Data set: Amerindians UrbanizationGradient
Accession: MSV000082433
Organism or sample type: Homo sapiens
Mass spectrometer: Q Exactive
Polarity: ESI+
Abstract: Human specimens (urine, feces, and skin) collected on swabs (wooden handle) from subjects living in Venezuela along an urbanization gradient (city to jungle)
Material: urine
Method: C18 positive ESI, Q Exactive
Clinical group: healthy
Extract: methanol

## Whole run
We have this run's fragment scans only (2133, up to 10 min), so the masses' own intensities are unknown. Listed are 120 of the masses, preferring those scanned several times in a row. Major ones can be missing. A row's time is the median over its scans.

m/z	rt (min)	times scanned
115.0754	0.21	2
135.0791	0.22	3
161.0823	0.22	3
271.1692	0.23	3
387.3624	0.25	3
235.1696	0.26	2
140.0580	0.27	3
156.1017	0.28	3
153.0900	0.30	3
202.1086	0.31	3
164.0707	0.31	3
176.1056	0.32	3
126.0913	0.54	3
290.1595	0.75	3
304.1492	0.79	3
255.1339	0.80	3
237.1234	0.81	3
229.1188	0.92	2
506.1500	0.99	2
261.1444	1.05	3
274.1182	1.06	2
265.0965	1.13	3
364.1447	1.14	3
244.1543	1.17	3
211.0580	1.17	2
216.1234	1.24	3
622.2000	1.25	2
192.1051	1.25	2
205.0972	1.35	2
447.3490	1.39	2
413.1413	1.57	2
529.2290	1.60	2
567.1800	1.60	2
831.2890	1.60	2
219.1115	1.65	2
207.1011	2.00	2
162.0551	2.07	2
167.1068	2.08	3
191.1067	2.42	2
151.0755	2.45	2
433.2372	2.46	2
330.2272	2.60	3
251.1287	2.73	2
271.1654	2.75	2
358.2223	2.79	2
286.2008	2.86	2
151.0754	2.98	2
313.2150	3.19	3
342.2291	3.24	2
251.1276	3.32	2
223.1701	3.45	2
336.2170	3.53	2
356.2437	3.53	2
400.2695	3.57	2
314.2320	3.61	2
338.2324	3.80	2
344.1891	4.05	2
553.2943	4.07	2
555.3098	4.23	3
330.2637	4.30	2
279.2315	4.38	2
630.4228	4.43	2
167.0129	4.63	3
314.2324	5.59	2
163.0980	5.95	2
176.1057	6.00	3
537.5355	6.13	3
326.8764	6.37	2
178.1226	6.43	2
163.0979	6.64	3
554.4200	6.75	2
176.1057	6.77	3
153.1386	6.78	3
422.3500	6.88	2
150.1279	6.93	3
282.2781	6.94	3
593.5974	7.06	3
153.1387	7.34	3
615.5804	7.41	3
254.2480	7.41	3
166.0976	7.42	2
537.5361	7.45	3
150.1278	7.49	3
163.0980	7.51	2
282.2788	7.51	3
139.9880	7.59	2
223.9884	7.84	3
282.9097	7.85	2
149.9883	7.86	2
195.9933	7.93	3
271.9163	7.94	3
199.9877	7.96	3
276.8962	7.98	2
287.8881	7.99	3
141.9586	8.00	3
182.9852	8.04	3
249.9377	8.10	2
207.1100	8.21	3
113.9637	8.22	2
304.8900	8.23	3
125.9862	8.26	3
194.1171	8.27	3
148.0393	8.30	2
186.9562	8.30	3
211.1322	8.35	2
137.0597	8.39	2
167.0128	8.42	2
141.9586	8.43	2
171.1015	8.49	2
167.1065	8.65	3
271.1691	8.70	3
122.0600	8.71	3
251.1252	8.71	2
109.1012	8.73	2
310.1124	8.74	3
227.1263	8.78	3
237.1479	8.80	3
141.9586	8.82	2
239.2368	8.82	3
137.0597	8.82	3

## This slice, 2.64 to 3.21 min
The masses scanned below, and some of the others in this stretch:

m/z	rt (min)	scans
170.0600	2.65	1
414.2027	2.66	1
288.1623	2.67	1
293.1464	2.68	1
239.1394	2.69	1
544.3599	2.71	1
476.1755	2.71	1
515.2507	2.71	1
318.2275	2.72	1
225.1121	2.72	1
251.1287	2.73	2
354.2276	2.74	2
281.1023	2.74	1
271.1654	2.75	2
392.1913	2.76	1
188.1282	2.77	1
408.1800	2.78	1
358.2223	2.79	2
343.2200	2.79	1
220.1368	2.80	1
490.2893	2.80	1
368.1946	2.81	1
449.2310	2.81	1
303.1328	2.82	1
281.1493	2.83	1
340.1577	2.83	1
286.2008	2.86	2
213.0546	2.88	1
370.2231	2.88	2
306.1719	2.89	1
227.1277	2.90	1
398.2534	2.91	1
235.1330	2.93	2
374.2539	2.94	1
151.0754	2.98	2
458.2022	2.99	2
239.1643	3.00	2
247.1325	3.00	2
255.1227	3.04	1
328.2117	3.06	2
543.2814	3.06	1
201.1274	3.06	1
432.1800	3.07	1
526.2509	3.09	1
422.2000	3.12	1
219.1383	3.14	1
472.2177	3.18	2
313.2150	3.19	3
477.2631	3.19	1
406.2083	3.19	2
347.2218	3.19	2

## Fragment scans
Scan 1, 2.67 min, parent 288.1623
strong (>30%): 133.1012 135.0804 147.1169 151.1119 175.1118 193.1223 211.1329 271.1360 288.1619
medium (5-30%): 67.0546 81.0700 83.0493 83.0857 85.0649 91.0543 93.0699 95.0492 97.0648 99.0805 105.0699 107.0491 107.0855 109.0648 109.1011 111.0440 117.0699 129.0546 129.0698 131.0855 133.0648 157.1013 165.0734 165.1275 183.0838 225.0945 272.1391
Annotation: Formula only (level 4): ion C14H26NO3S+; adduct uncertain.
Fragment ions:
- 288.1619 C14H26NO3S+ (precursor)
- 271.1360 C14H23O3S+
- 225.0945 C12H17O2S+
- 211.1329 C12H19O3+
- 193.1223 C12H17O2+
- 183.0838 C10H15OS+
- 175.1118 C12H15O+
- 165.1275 C11H17O+
- 157.1013 C12H13+
- 151.1119 C10H15O+
- 147.1169 C11H15+
- 135.0804 C9H11O+
- 133.1012 C10H13+
- 133.0648 C9H9O+
- 131.0855 C10H11+
- 129.0698 C10H9+
- 129.0546 C6H9O3+
- 117.0699 C9H9+
- 111.0440 C6H7O2+
- 109.1011 C8H13+
- 109.0648 C7H9O+
- 107.0855 C8H11+
- 107.0491 C7H7O+
- 105.0699 C8H9+
- 99.0805 C6H11O+
- 97.0648 C6H9O+
- 95.0492 C6H7O+
- 93.0699 C7H9+
- 91.0543 C7H7+
- 85.0649 C5H9O+
- 83.0857 C6H11+
- 83.0493 C5H7O+
- 81.0700 C6H9+
- 67.0546 C5H7+

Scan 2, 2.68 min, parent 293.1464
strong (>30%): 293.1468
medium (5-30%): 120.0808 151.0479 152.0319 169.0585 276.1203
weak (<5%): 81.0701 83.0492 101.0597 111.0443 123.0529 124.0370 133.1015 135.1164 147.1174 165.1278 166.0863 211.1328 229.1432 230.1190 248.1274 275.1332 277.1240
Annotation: Tentatively the lipid FA 8:1 amide of glutamine (C13H22N2O4, [M+Na]+).
Fragment ions:
- 293.1468 C13H22N2NaO4+ (precursor)
- 276.1203 C13H19NNaO4+
- 229.1432 C12H21O4+
- 211.1328 C12H19O3+
- 169.0585 C5H10N2NaO3+
- 166.0863 C9H12NO2+
- 165.1278 C11H17O+
- 152.0319 C5H7NNaO3+
- 151.0479 C5H8N2NaO2+
- 147.1174 C11H15+
- 135.1164 C10H15+
- 133.1015 C10H13+
- 124.0370 C4H7NNaO2+
- 123.0529 C4H8N2NaO+
- 120.0808 C8H10N+
- 111.0443 C6H7O2+
- 101.0597 C5H9O2+
- 83.0492 C5H7O+
- 81.0701 C6H9+

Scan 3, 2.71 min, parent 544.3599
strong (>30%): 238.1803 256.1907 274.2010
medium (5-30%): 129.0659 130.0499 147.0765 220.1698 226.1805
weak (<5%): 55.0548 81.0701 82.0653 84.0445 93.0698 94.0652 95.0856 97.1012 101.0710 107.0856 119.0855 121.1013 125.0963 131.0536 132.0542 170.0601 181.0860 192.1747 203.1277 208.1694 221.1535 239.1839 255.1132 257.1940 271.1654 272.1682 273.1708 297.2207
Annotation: Fragments with one fitting formula: 147.0765 C5H11N2O3+, 130.0499 C5H8NO3+, 129.0659 C5H9N2O2+. Tentative formulas, best first: C27H50N3O8+, score 0.32. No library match.

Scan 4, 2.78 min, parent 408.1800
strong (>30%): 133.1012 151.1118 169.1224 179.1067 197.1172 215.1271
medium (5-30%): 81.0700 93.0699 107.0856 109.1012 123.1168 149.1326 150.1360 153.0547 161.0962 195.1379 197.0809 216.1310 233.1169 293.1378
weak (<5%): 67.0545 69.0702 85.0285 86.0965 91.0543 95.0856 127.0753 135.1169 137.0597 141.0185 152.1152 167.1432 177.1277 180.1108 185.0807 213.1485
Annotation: Tentative formulas, best first: C24H26NO5+, score 0.76. The first would be C24H25NO5 as [M+H]+. Assuming C24H26NO5+: fragments: 293.1378 C16H21O5+, 233.1169 C14H17O3+, 215.1271 C11H19O4+, 197.1172 C11H17O3+, 197.0809 C10H13O4+, 195.1379 C12H19O2+, 185.0807 C9H13O4+, 179.1067 C11H15O2+, 169.1224 C10H17O2+, 161.0962 C11H13O+, 153.0547 C8H9O3+, 151.1118 C10H15O+, 149.1326 C11H17+, 137.0597 C8H9O2+, 135.1169 C10H15+, 133.1012 C10H13+, 127.0753 C7H11O2+, 123.1168 C9H15+, 109.1012 C8H13+, 107.0856 C8H11+, 93.0699 C7H9+, 91.0543 C7H7+, 81.0700 C6H9+, 67.0545 C5H7+. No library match.

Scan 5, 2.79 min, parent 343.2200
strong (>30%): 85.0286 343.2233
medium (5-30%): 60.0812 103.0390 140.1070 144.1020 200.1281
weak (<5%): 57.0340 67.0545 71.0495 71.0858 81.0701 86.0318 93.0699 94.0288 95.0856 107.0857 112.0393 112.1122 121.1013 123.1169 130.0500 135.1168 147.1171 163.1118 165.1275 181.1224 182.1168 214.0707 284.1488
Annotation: C17H31N2O5+; most likely C17H30N2O5 as [M+H]+. No structure assigned.
Fragment ions:
- 343.2233 C17H31N2O5+ (precursor)
- 200.1281 C10H18NO3+
- 144.1020 C7H14NO2+
- 140.1070 C8H14NO+
- 112.1122 C7H14N+
- 112.0393 C5H6NO2+
- 103.0390 C4H7O3+
- 95.0856 C7H11+
- 85.0286 C4H5O2+
- 60.0812 C3H10N+

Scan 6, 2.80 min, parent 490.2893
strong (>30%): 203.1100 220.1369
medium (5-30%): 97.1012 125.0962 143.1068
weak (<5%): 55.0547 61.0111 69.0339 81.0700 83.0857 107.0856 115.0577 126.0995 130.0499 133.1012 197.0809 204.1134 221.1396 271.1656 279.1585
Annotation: Ion formula probably C24H41N3NaO6+. Another ion of the same compound would help confirm this.

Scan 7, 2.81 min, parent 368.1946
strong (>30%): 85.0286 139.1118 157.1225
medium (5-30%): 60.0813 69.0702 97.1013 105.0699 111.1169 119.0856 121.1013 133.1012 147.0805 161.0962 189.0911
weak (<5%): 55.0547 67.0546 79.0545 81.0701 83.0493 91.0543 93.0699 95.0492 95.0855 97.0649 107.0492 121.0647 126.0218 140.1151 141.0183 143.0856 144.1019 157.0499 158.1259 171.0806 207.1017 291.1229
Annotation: Fragments with one fitting formula: 157.1225 C9H17O2+, 133.1012 C10H13+, 121.1013 C9H13+, 119.0856 C9H11+, 111.1169 C8H15+, 105.0699 C8H9+, 97.1013 C7H13+, 85.0286 C4H5O2+, 69.0702 C5H9+, 60.0813 C3H10N+. No confident formula. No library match.

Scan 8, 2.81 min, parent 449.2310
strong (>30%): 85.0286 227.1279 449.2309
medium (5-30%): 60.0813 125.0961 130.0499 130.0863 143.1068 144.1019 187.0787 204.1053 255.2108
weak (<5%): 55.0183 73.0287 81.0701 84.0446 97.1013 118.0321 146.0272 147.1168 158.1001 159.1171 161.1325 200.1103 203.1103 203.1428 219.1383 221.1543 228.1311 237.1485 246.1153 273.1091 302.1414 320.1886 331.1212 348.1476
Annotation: C20H37N2O7S+; most likely C20H36N2O7S as [M+H]+. No structure assigned.
Possible structures for C20H36N2O7S [M+H]+ (probability):
- CCCCCC(CC(=O)OC(CC(=O)[O-])C[N+](C)(C)C)SCC(NC(C)=O)C(=O)O (in silico) (0.11)
- not listed (0.89)
Fragment ions:
- 449.2309 C20H37N2O7S+ (precursor)
- 255.2108 C19H27+
- 227.1279 C12H19O4+
- 204.1053 C9H18NO2S+
- 187.0787 C9H15O2S+
- 144.1019 C7H14NO2+
- 143.1068 C8H15O2+
- 130.0863 C6H12NO2+
- 130.0499 C5H8NO3+
- 125.0961 C8H13O+
- 85.0286 C4H5O2+
- 60.0813 C3H10N+

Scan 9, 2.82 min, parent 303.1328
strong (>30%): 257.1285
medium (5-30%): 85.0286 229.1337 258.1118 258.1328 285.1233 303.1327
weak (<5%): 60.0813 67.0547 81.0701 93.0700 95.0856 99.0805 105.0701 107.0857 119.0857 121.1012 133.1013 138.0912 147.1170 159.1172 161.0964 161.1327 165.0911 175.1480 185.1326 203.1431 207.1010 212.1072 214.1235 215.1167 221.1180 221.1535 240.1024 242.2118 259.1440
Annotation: Ion formula probably C16H19N2O4+. A better scan would help confirm this.
Fragment ions:
- 303.1327 C16H19N2O4+ (precursor)
- 285.1233 C16H17N2O3+
- 258.1118 C15H16NO3+
- 257.1285 C15H17N2O2+
- 229.1337 C14H17N2O+
- 85.0286 C4H5O2+

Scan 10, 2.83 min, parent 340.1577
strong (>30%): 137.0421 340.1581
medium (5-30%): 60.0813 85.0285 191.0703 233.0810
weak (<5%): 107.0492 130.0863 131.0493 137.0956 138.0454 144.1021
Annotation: C17H26NO4S+; most likely C17H26NO4S as [M]+. No structure assigned.
Possible structures for C17H26NO4S [M]+ (probability):
- CSC(CC(=O)OC(CC(=O)O)C[N+](C)(C)C)c1ccccc1 (in silico) (0.16)
- not listed (0.84)
Fragment ions:
- 340.1581 C17H26NO4S+ (precursor)
- 233.0810 C13H13O4+
- 191.0703 C11H11O3+
- 137.0421 C8H9S+
- 85.0285 C4H5O2+
- 60.0813 C3H10N+

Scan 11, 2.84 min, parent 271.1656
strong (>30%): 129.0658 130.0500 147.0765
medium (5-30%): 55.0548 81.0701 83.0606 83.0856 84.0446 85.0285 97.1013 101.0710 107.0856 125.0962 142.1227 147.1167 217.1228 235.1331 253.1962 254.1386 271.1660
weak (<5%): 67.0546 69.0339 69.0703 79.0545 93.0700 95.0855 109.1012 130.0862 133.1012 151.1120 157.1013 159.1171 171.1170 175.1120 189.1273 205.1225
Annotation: Elutes with scan 2, and the two masses fit one molecule, C13H22N2O4, as [M+Na]+ there and [M+H]+ here. So this ion is probably C13H23N2O4+.
Fragment ions:
- 271.1660 C13H23N2O4+ (precursor)
- 254.1386 C13H20NO4+
- 147.1167 C11H15+
- 147.0765 C5H11N2O3+
- 142.1227 C8H16NO+
- 133.1012 C10H13+
- 130.0862 C6H12NO2+
- 130.0500 C5H8NO3+
- 129.0658 C5H9N2O2+
- 125.0962 C8H13O+
- 107.0856 C8H11+
- 101.0710 C4H9N2O+
- 97.1013 C7H13+
- 85.0285 C4H5O2+
- 84.0446 C4H6NO+
- 83.0856 C6H11+
- 83.0606 C4H7N2+
- 81.0701 C6H9+
- 55.0548 C4H7+

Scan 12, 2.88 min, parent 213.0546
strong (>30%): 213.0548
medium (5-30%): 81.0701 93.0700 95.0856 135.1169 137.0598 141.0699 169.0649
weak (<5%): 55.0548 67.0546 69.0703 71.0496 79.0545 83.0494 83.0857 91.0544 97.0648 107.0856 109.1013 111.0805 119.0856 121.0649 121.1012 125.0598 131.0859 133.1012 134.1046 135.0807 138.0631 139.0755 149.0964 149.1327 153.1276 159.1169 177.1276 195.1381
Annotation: Ion formula probably C13H9O3+.

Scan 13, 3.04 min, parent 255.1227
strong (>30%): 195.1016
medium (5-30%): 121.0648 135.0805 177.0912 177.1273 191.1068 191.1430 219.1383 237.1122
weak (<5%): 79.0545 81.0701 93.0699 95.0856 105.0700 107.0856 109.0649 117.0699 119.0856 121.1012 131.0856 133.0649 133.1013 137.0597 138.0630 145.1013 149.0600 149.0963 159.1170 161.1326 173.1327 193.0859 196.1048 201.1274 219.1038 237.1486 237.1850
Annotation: The ion is C13H19O5+.
Fragment ions:
- 237.1122 C13H17O4+
- 195.1016 C11H15O3+
- 193.0859 C11H13O3+
- 191.1068 C12H15O2+
- 177.1273 C12H17O+
- 177.0912 C11H13O2+
- 149.0963 C10H13O+
- 135.0805 C9H11O+
- 131.0856 C10H11+
- 121.0648 C8H9O+
- 107.0856 C8H11+
- 95.0856 C7H11+
- 93.0699 C7H9+
- 81.0701 C6H9+

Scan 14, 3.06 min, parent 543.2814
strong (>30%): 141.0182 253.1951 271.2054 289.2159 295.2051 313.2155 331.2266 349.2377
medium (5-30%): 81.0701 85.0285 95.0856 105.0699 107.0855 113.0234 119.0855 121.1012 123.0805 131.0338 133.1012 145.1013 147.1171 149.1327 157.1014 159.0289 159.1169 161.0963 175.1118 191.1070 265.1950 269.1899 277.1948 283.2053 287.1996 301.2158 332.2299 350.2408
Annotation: C27H43O11+; most likely C27H42O11 as [M+H]+. No structure assigned.
Possible structures for C27H42O11 [M+H]+ (probability):
- CC12CCC(OC3OC(C(=O)O)C(O)C(O)C3O)CC1CCC1C2C(=O)CC2(C)C1CCC2(O)C(O)CO (0.16)
- Cortolone-3-glucuronide, CC12CC(OC3OC(C(=O)O)C(O)C(O)C3O)CCC1CCC1C2C(=O)CC2(C)C1CCC2(O)C(O)CO (0.07)
- CC12CCC(O)CC1CCC1C2C(O)CC2(C)C1CCC2(O)C(=O)COC1OC(C(=O)O)C(O)C(O)C1O (0.04)
- not listed (0.73)
Fragment ions:
- 349.2377 C21H33O4+
- 331.2266 C21H31O3+
- 313.2155 C21H29O2+
- 301.2158 C20H29O2+
- 295.2051 C21H27O+
- 289.2159 C19H29O2+
- 287.1996 C19H27O2+
- 283.2053 C20H27O+
- 277.1948 C21H25+
- 271.2054 C19H27O+
- 269.1899 C19H25O+
- 265.1950 C20H25+
- 253.1951 C19H25+
- 191.1070 C12H15O2+
- 175.1118 C12H15O+
- 161.0963 C11H13O+
- 159.1169 C12H15+
- 159.0289 C6H7O5+
- 157.1014 C12H13+
- 149.1327 C11H17+
- 147.1171 C11H15+
- 145.1013 C11H13+
- 141.0182 C6H5O4+
- 133.1012 C10H13+
- 131.0338 C5H7O4+
- 123.0805 C8H11O+
- 121.1012 C9H13+
- 119.0855 C9H11+
- 113.0234 C5H5O3+
- 107.0855 C8H11+
- 105.0699 C8H9+
- 95.0856 C7H11+
- 85.0285 C4H5O2+
- 81.0701 C6H9+

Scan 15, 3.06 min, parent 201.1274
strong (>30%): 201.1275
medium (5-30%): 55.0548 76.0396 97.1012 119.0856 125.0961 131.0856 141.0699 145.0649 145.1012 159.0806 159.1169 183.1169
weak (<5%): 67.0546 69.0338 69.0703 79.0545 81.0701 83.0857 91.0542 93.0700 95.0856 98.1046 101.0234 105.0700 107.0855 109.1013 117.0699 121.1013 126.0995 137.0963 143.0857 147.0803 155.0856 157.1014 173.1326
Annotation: The ion is C14H17O+.
Fragment ions:
- 201.1275 C14H17O+ (precursor)
- 183.1169 C14H15+
- 173.1326 C13H17+
- 159.1169 C12H15+
- 159.0806 C11H11O+
- 157.1014 C12H13+
- 155.0856 C12H11+
- 147.0803 C10H11O+
- 145.1012 C11H13+
- 145.0649 C10H9O+
- 143.0857 C11H11+
- 141.0699 C11H9+
- 137.0963 C9H13O+
- 131.0856 C10H11+
- 125.0961 C8H13O+
- 121.1013 C9H13+
- 119.0856 C9H11+
- 117.0699 C9H9+
- 109.1013 C8H13+
- 107.0855 C8H11+
- 105.0700 C8H9+
- 97.1012 C7H13+
- 95.0856 C7H11+
- 93.0700 C7H9+
- 91.0542 C7H7+
- 83.0857 C6H11+
- 81.0701 C6H9+
- 79.0545 C6H7+
- 69.0703 C5H9+
- 69.0338 C4H5O+
- 67.0546 C5H7+
- 55.0548 C4H7+

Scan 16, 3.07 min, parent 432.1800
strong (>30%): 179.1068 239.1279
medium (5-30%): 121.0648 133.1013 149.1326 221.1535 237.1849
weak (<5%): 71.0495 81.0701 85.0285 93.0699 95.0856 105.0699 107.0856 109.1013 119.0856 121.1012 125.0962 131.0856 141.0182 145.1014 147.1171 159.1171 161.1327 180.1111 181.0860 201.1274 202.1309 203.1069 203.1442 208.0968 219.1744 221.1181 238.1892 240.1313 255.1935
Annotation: Tentative formulas, best first: C26H26NO5+, score 0.66; C18H30N3O7S+, score 0.25. Assuming C26H26NO5+: assigned ions: 239.1279 C13H19O4+, 181.0860 C10H13O3+, 179.1068 C11H15O2+, 149.1326 C11H17+, 133.1013 C10H13+, 121.0648 C8H9O+. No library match.

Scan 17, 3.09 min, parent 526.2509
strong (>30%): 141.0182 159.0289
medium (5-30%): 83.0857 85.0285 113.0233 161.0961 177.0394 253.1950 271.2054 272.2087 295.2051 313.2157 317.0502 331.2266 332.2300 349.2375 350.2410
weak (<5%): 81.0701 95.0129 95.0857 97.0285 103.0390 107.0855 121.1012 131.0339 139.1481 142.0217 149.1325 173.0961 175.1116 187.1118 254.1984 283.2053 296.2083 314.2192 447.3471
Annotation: C22H40NO13+; most likely C22H36O13 as [M+NH4]+. No structure assigned.
Fragment ions:
- 349.2375 C21H33O4+
- 331.2266 C21H31O3+
- 313.2157 C21H29O2+
- 295.2051 C21H27O+
- 283.2053 C20H27O+
- 271.2054 C19H27O+
- 253.1950 C19H25+
- 177.0394 C6H9O6+
- 161.0961 C11H13O+
- 159.0289 C6H7O5+
- 141.0182 C6H5O4+
- 131.0339 C5H7O4+
- 113.0233 C5H5O3+
- 85.0285 C4H5O2+
- 83.0857 C6H11+

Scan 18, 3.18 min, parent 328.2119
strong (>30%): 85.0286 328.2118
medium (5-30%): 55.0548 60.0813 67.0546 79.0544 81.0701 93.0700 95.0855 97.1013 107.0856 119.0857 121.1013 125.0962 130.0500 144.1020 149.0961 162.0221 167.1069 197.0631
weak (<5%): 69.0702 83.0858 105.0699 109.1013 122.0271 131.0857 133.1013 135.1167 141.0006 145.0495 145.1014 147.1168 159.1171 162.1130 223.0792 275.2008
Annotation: acylcarnitine; CAR 10:2;O; C17H29NO5; [M+H]+.
Fragment ions:
- 328.2118 C17H30NO5+ (precursor)
- 167.1069 C10H15O2+
- 162.1130 C7H16NO3+
- 159.1171 C12H15+
- 149.0961 C10H13O+
- 147.1168 C11H15+
- 145.1014 C11H13+
- 145.0495 C6H9O4+
- 144.1020 C7H14NO2+
- 135.1167 C10H15+
- 133.1013 C10H13+
- 131.0857 C10H11+
- 130.0500 C5H8NO3+
- 125.0962 C8H13O+
- 121.1013 C9H13+
- 119.0857 C9H11+
- 109.1013 C8H13+
- 107.0856 C8H11+
- 105.0699 C8H9+
- 97.1013 C7H13+
- 95.0855 C7H11+
- 93.0700 C7H9+
- 85.0286 C4H5O2+
- 83.0858 C6H11+
- 81.0701 C6H9+
- 79.0544 C6H7+
- 69.0702 C5H9+
- 67.0546 C5H7+
- 60.0813 C3H10N+
- 55.0548 C4H7+

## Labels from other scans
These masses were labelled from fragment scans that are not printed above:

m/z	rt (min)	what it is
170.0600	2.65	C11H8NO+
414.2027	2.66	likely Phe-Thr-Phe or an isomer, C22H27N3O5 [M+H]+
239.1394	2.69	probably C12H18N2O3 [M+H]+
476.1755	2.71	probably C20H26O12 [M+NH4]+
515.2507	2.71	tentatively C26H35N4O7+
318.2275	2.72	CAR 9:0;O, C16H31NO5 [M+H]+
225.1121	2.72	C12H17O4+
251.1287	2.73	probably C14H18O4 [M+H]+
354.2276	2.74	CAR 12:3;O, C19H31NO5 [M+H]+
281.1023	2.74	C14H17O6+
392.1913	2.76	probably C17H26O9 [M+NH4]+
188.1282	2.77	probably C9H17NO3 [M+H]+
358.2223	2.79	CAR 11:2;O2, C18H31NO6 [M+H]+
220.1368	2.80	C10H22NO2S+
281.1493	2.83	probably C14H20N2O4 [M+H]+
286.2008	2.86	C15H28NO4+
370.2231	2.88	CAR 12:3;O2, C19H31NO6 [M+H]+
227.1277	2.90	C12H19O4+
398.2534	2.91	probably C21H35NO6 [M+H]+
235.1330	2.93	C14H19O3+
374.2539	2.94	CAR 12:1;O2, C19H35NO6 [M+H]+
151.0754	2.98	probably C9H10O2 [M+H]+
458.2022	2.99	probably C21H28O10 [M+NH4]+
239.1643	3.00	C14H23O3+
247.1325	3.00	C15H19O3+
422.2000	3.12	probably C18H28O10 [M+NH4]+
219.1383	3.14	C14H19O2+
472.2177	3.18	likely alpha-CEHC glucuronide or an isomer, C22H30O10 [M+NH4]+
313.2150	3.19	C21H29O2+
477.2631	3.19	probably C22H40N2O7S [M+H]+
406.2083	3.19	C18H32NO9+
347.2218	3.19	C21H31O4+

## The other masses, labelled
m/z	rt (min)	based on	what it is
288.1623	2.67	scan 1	C14H26NO3S+
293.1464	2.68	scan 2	tentatively FA 8:1 amide of glutamine, C13H22N2O4 [M+Na]+
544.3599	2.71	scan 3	no label
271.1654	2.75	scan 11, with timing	probably [M+H]+ of the molecule that gives 293.1464 (tentatively FA 8:1 amide of glutamine)
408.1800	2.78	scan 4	no label
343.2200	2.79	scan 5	probably C17H30N2O5 [M+H]+
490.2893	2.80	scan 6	tentatively C24H41N3NaO6+
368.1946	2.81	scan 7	no label
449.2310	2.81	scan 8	probably C20H36N2O7S [M+H]+
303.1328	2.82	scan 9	tentatively C16H19N2O4+
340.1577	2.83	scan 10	probably C17H26NO4S [M]+
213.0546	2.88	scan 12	tentatively C13H9O3+
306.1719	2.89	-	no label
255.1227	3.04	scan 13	C13H19O5+
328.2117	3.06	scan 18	CAR 10:2;O, C17H29NO5 [M+H]+
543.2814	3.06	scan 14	probably C27H42O11 [M+H]+
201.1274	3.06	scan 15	C14H17O+
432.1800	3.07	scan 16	no label
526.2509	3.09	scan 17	probably C22H36O13 [M+NH4]+

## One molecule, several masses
- At 2.68 min, 2 masses probably come from one molecule, tentatively FA 8:1 amide of glutamine (C13H22N2O4): 293.1464 [M+Na]+ and 271.1654 [M+H]+.